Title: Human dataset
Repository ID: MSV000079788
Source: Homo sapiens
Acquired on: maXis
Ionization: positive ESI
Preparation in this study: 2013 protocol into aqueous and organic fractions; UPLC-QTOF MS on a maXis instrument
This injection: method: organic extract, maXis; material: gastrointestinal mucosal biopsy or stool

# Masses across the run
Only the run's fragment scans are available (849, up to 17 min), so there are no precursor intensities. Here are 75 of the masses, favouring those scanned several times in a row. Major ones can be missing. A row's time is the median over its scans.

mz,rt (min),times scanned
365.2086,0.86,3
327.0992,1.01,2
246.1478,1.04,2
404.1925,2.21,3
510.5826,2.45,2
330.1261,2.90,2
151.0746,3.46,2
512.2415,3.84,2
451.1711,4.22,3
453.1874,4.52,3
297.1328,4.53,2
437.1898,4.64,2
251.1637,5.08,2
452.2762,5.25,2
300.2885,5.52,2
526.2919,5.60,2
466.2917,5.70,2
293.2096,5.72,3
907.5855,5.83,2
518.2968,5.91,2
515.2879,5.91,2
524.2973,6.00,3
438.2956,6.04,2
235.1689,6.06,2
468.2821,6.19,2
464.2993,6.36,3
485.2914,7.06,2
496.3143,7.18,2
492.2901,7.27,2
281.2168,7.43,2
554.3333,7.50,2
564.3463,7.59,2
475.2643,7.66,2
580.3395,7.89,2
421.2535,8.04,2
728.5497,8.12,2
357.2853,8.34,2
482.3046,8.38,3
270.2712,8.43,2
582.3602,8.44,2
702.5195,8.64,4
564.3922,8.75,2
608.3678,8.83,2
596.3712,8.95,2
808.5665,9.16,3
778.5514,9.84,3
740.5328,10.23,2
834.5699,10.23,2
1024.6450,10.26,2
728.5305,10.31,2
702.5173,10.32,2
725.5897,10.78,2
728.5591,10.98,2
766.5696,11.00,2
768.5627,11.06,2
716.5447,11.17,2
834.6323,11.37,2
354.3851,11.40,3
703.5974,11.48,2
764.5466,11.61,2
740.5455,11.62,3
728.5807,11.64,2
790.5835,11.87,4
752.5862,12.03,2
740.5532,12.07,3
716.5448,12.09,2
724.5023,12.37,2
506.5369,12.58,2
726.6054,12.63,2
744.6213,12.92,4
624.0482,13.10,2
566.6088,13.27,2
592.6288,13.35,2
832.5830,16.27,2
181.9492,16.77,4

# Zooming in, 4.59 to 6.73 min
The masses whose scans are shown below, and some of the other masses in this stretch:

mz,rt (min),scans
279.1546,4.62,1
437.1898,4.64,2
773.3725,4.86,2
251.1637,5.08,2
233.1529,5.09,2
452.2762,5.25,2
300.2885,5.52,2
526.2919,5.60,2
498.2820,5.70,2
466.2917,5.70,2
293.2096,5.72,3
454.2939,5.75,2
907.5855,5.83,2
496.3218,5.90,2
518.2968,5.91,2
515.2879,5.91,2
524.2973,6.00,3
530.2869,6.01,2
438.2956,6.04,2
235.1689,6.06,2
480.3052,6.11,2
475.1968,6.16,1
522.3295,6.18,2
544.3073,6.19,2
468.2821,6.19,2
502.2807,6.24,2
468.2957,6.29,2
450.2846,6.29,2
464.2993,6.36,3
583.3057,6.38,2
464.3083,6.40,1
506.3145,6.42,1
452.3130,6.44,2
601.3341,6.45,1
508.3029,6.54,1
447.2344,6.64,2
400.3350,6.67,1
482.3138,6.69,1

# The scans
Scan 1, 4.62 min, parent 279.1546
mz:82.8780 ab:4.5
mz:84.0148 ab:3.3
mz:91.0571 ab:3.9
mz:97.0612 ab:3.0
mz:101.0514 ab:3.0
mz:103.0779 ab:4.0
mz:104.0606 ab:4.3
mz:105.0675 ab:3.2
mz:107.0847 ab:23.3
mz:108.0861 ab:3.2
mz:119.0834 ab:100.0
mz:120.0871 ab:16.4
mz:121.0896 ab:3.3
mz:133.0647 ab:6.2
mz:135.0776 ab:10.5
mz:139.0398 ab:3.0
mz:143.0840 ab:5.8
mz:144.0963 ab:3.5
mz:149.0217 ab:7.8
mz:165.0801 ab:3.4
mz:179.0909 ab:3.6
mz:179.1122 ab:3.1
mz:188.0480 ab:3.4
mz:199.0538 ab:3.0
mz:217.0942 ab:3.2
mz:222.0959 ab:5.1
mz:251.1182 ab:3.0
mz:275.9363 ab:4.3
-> Ranked ion formulas (unconfirmed): C11H23N2O6+ 0.18.

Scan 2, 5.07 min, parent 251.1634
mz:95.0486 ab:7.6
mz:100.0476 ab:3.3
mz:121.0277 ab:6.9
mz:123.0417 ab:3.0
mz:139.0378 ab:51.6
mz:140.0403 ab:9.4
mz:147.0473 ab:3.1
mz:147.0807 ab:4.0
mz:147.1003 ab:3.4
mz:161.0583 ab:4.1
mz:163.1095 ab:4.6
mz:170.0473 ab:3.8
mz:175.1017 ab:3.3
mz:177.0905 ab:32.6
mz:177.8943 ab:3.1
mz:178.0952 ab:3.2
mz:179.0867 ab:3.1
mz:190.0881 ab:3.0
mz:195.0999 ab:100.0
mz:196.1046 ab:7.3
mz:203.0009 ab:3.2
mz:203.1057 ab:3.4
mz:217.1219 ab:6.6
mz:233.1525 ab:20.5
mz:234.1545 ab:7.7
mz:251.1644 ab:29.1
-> The ion is C15H23O3+. (p = 1.00). Likely class: Benzene and substituted derivatives.
Peaks:
- m/z 251.1644 C15H23O3+ (precursor)
- m/z 233.1525 C15H21O2+ (loss of H2O)
- m/z 217.1219 C14H17O2+
- m/z 195.0999 C11H15O3+ (loss of C4H8)
- m/z 177.0905 C11H13O2+ (loss of C4H10O)
- m/z 163.1095 C11H15O+ (loss of C4H8O2)
- m/z 139.0378 C7H7O3+
- m/z 121.0277 C7H5O2+
- m/z 95.0486 C6H7O+

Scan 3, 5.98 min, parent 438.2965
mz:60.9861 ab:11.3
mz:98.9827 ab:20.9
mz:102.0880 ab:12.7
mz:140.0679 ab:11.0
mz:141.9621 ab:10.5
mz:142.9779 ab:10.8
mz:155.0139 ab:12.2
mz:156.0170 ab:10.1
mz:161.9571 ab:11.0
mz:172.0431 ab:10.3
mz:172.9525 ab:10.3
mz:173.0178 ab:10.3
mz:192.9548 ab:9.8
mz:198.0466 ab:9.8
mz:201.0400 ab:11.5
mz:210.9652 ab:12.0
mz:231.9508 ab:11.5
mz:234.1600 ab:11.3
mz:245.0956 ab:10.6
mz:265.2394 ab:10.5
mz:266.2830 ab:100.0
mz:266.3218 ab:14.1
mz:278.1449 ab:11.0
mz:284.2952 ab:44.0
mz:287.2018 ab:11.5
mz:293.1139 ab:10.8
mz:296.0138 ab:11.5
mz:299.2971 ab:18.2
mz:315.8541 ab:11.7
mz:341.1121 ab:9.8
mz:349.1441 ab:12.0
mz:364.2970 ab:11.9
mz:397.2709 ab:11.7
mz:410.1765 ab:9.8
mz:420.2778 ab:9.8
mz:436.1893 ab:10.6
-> A weak lead: LPE O-16:1, C21H44NO6P, [M+H]+. A better scan would help confirm this. (p = 0.53).
Peaks:
- m/z 397.2709 C19H42O6P+ (loss of C2H3N)
- m/z 364.2970 C19H43NO3P+ (loss of C2H2O3)
- m/z 287.2018 C19H27O2+
- m/z 284.2952 C18H38NO+
- m/z 266.2830 C18H36N+
- m/z 173.0178 C3H10O6P+
- m/z 140.0679 C7H10NO2+
- m/z 98.9827 H4O4P+

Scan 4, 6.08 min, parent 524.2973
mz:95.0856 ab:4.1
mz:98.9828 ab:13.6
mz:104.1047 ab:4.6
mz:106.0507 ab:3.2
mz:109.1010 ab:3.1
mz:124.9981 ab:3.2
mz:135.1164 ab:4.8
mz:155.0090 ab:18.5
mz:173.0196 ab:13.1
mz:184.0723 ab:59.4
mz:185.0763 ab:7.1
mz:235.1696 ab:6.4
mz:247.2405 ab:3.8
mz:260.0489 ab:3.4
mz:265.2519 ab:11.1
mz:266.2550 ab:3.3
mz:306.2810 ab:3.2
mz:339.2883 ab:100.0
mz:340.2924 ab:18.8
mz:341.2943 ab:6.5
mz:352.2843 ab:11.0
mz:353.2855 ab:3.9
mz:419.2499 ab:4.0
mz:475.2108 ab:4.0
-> A weak lead: LPS 18:1, C24H46NO9P, [M+H]+. (p = 0.64).
Peaks:
- m/z 419.2499 C21H40O6P+
- m/z 352.2843 C21H38NO3+
- m/z 339.2883 C21H39O3+
- m/z 265.2519 C18H33O+
- m/z 235.1696 C15H23O2+
- m/z 173.0196 C3H10O6P+
- m/z 155.0090 C3H8O5P+
- m/z 135.1164 C10H15+
- m/z 104.1047 C5H14NO+
- m/z 98.9828 H4O4P+
- m/z 95.0856 C7H11+

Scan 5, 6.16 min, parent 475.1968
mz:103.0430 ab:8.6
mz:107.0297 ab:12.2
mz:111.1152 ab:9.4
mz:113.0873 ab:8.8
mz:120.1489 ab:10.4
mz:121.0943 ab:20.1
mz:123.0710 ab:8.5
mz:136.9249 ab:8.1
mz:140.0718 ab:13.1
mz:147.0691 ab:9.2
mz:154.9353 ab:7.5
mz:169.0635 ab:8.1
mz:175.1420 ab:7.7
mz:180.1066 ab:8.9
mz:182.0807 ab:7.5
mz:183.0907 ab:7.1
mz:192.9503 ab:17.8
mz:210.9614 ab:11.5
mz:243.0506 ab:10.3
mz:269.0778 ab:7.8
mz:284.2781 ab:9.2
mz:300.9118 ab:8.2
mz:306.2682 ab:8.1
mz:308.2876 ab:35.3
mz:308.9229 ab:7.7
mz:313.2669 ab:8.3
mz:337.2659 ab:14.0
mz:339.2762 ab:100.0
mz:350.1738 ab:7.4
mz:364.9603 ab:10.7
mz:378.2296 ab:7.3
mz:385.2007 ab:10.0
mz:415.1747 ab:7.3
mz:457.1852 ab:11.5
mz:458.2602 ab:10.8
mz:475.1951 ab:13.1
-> Losses from the precursor: H2O to 457.1852. Small ions: 111.1152 C8H15+.

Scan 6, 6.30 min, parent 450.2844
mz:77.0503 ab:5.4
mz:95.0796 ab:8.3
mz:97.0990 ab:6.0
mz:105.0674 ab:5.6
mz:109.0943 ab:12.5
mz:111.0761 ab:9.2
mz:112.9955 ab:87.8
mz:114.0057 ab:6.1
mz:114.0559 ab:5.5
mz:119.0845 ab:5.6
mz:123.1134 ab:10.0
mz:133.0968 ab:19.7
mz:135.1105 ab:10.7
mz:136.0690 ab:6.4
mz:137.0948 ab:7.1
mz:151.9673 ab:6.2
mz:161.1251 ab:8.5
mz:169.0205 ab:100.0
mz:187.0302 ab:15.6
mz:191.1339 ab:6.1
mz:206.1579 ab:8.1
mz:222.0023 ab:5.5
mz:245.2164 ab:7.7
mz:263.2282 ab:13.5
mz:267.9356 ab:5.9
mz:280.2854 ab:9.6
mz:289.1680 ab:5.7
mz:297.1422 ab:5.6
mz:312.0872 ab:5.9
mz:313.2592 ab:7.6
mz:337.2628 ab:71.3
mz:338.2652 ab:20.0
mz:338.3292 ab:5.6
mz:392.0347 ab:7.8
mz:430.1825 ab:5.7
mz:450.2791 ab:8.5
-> Small ions: 135.1105 C5H15N2O2+, 114.0559 C5H8NO2+, 97.0990 C7H13+.

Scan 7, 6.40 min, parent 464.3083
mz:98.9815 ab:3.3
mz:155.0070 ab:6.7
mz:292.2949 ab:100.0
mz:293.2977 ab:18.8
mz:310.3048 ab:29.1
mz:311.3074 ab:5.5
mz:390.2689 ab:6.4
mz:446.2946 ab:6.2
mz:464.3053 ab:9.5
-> A weak lead: LPE O-18:2, C23H46NO6P, [M+H]+. A better scan would help confirm this. (p = 0.53).
Peaks:
- m/z 464.3053 C23H47NO6P+ (precursor)
- m/z 446.2946 C23H45NO5P+ (loss of H2O)
- m/z 310.3048 C20H40NO+
- m/z 292.2949 C20H38N+

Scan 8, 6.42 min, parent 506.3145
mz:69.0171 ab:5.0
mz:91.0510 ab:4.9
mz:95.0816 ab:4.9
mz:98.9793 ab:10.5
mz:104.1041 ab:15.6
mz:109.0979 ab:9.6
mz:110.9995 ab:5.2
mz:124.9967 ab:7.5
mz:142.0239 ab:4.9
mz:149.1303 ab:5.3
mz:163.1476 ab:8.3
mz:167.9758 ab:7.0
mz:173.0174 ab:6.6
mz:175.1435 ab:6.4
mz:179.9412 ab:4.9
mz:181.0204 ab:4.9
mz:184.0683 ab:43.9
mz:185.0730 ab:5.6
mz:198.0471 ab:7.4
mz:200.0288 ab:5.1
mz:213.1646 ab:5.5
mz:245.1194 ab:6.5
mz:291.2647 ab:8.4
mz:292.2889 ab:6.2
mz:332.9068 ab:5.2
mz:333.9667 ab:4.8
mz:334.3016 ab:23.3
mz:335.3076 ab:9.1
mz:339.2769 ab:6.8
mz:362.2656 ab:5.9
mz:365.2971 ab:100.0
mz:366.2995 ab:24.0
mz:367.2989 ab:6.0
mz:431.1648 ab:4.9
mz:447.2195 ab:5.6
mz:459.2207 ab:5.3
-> Losses from the precursor: C2H8NO4P to 365.2971. Small ions: 163.1476 C12H19+.

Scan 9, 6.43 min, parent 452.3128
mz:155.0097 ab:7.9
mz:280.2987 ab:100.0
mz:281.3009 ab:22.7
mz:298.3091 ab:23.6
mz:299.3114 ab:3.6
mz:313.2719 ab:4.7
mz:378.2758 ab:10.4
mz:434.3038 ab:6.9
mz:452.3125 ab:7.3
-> Level 3: related to LPE O-18:1, with -CH2 (-14.0157 Da). Formula C22H46NO6P, [M+H]+. The link is tentative.
Peaks:
- m/z 452.3125 C22H47NO6P+ (precursor)
- m/z 378.2758 C19H41NO4P+ (loss of C3H6O2)
- m/z 298.3091 C19H40NO+
- m/z 280.2987 C19H38N+
- m/z 155.0097 C3H8O5P+

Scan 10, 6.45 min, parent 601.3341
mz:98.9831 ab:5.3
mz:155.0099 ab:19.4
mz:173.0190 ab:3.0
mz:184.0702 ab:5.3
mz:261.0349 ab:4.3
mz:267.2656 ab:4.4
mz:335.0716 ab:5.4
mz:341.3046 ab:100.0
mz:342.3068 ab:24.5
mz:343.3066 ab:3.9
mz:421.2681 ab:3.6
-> Likely the lipid LPI 18:0 (C27H53O12P, [M+H]+). (p = 0.76).
Peaks:
- m/z 341.3046 C21H41O3+
- m/z 335.0716 C9H20O11P+
- m/z 267.2656 C18H35O+
- m/z 98.9831 H4O4P+

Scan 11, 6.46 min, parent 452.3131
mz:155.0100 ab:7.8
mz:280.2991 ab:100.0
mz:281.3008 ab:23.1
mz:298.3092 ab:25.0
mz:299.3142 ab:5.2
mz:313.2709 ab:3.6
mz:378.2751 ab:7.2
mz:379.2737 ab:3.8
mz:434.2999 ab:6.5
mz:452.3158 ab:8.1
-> A weak lead: LPE O-17:1, C22H46NO6P, [M+H]+. (p = 0.61).
Peaks:
- m/z 434.2999 C22H45NO5P+ (loss of H2O)
- m/z 378.2751 C19H41NO4P+ (loss of C3H6O2)
- m/z 298.3092 C19H40NO+
- m/z 280.2991 C19H38N+

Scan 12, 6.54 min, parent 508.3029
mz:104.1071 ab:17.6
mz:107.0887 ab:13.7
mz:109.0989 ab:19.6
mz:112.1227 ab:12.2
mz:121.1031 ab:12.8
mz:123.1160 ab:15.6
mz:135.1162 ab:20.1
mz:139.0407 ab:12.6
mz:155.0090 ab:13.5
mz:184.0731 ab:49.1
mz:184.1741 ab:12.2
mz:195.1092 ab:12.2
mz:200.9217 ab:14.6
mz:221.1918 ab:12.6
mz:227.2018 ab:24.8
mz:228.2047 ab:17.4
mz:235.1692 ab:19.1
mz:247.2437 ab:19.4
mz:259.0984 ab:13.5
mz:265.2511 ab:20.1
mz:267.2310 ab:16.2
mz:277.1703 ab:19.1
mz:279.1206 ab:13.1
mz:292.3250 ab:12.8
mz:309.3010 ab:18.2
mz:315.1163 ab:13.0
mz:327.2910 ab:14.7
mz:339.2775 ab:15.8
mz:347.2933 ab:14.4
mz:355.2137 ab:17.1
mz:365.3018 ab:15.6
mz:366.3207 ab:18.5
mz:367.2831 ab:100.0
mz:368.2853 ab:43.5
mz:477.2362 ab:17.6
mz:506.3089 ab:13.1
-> Ion formula probably C24H47NO8P+. (p = 0.56). Likely class: Glycerophospholipids.
Peaks:
- m/z 367.2831 C22H39O4+
- m/z 365.3018 C23H41O3+
- m/z 347.2933 C23H39O2+
- m/z 315.1163 C11H24O8P+
- m/z 279.1206 C15H19O5+
- m/z 267.2310 C17H31O2+
- m/z 265.2511 C18H33O+
- m/z 235.1692 C15H23O2+
- m/z 155.0090 C3H8O5P+
- m/z 135.1162 C10H15+
- m/z 123.1160 C9H15+
- m/z 109.0989 C8H13+
- m/z 104.1071 C5H14NO+

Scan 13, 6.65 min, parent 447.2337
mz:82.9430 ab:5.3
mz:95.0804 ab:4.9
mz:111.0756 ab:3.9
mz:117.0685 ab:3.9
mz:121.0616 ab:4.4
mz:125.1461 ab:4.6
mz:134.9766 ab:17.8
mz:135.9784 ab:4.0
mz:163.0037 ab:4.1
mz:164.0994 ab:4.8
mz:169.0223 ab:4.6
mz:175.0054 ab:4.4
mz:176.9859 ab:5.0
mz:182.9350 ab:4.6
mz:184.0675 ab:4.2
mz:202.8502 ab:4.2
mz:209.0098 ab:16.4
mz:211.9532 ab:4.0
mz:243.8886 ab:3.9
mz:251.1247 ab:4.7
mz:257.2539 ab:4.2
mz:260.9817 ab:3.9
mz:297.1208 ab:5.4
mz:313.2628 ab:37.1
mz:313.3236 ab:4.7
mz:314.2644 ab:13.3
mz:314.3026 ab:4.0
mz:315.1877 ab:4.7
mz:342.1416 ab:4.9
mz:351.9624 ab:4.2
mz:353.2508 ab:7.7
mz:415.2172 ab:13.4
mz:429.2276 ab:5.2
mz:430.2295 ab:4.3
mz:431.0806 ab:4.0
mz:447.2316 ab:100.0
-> Losses from the precursor: C5H8O4 to 315.1877.

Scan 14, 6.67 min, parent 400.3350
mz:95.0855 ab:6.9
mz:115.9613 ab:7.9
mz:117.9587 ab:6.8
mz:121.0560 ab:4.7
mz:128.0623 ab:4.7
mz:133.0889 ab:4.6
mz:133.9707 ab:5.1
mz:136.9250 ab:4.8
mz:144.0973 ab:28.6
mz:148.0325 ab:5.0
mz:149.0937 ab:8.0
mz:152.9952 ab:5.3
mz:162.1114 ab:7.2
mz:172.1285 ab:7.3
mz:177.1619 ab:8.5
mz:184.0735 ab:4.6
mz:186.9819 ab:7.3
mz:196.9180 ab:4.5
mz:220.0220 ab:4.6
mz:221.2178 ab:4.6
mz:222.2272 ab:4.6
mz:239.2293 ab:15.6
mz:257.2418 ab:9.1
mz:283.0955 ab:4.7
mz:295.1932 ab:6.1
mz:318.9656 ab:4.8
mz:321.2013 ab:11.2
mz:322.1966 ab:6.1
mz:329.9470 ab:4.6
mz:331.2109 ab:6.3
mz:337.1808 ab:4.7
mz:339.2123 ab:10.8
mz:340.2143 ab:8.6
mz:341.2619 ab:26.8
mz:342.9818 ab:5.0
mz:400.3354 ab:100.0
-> Losses from the precursor: C3H9N to 341.2619. Small ions: 95.0855 C7H11+.

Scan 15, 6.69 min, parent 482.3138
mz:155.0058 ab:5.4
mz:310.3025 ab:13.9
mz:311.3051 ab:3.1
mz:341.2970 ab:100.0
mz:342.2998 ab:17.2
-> Ion formula probably C23H47NO7P+. The selected precursor is its M+2 isotope peak. (p = 0.58)

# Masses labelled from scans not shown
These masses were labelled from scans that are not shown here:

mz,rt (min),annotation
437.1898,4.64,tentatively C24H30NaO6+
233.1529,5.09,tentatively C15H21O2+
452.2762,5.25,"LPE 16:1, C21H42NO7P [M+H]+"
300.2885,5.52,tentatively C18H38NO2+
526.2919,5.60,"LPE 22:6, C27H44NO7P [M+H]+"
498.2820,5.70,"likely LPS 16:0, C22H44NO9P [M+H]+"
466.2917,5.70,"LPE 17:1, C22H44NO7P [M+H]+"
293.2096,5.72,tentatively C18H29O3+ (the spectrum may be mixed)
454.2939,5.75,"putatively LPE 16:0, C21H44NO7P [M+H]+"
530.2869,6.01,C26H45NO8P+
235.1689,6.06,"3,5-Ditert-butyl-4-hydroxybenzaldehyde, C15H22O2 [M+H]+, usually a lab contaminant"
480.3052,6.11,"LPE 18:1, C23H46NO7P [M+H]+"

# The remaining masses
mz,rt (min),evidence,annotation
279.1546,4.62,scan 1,no label
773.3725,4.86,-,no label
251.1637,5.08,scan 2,C15H23O3+
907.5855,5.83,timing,probably [2M+H]+ of the molecule that gives 454.2939 (putatively LPE 16:0)
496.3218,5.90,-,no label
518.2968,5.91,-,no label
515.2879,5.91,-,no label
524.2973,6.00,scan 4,"tentatively LPS 18:1, C24H46NO9P [M+H]+"
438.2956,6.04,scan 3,"tentatively LPE O-16:1, C21H44NO6P [M+H]+"
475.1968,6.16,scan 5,no label
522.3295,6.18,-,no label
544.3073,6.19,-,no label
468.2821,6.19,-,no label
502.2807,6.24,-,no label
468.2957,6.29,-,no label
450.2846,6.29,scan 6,no label
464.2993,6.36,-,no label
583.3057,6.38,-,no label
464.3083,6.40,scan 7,"tentatively LPE O-18:2, C23H46NO6P [M+H]+"
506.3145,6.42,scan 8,no label
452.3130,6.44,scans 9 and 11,"tentatively LPE O-17:1, C22H46NO6P [M+H]+"
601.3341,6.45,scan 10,"likely LPI 18:0, C27H53O12P [M+H]+"
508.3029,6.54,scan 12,tentatively C24H47NO8P+
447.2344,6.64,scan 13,no label
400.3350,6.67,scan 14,no label
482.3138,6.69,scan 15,perhaps an isotope peak of C23H47NO7P+

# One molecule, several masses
- At 5.75 min, 2 masses probably come from one molecule, putatively LPE 16:0 (C21H44NO7P): 454.2939 [M+H]+ and 907.5855 [2M+H]+.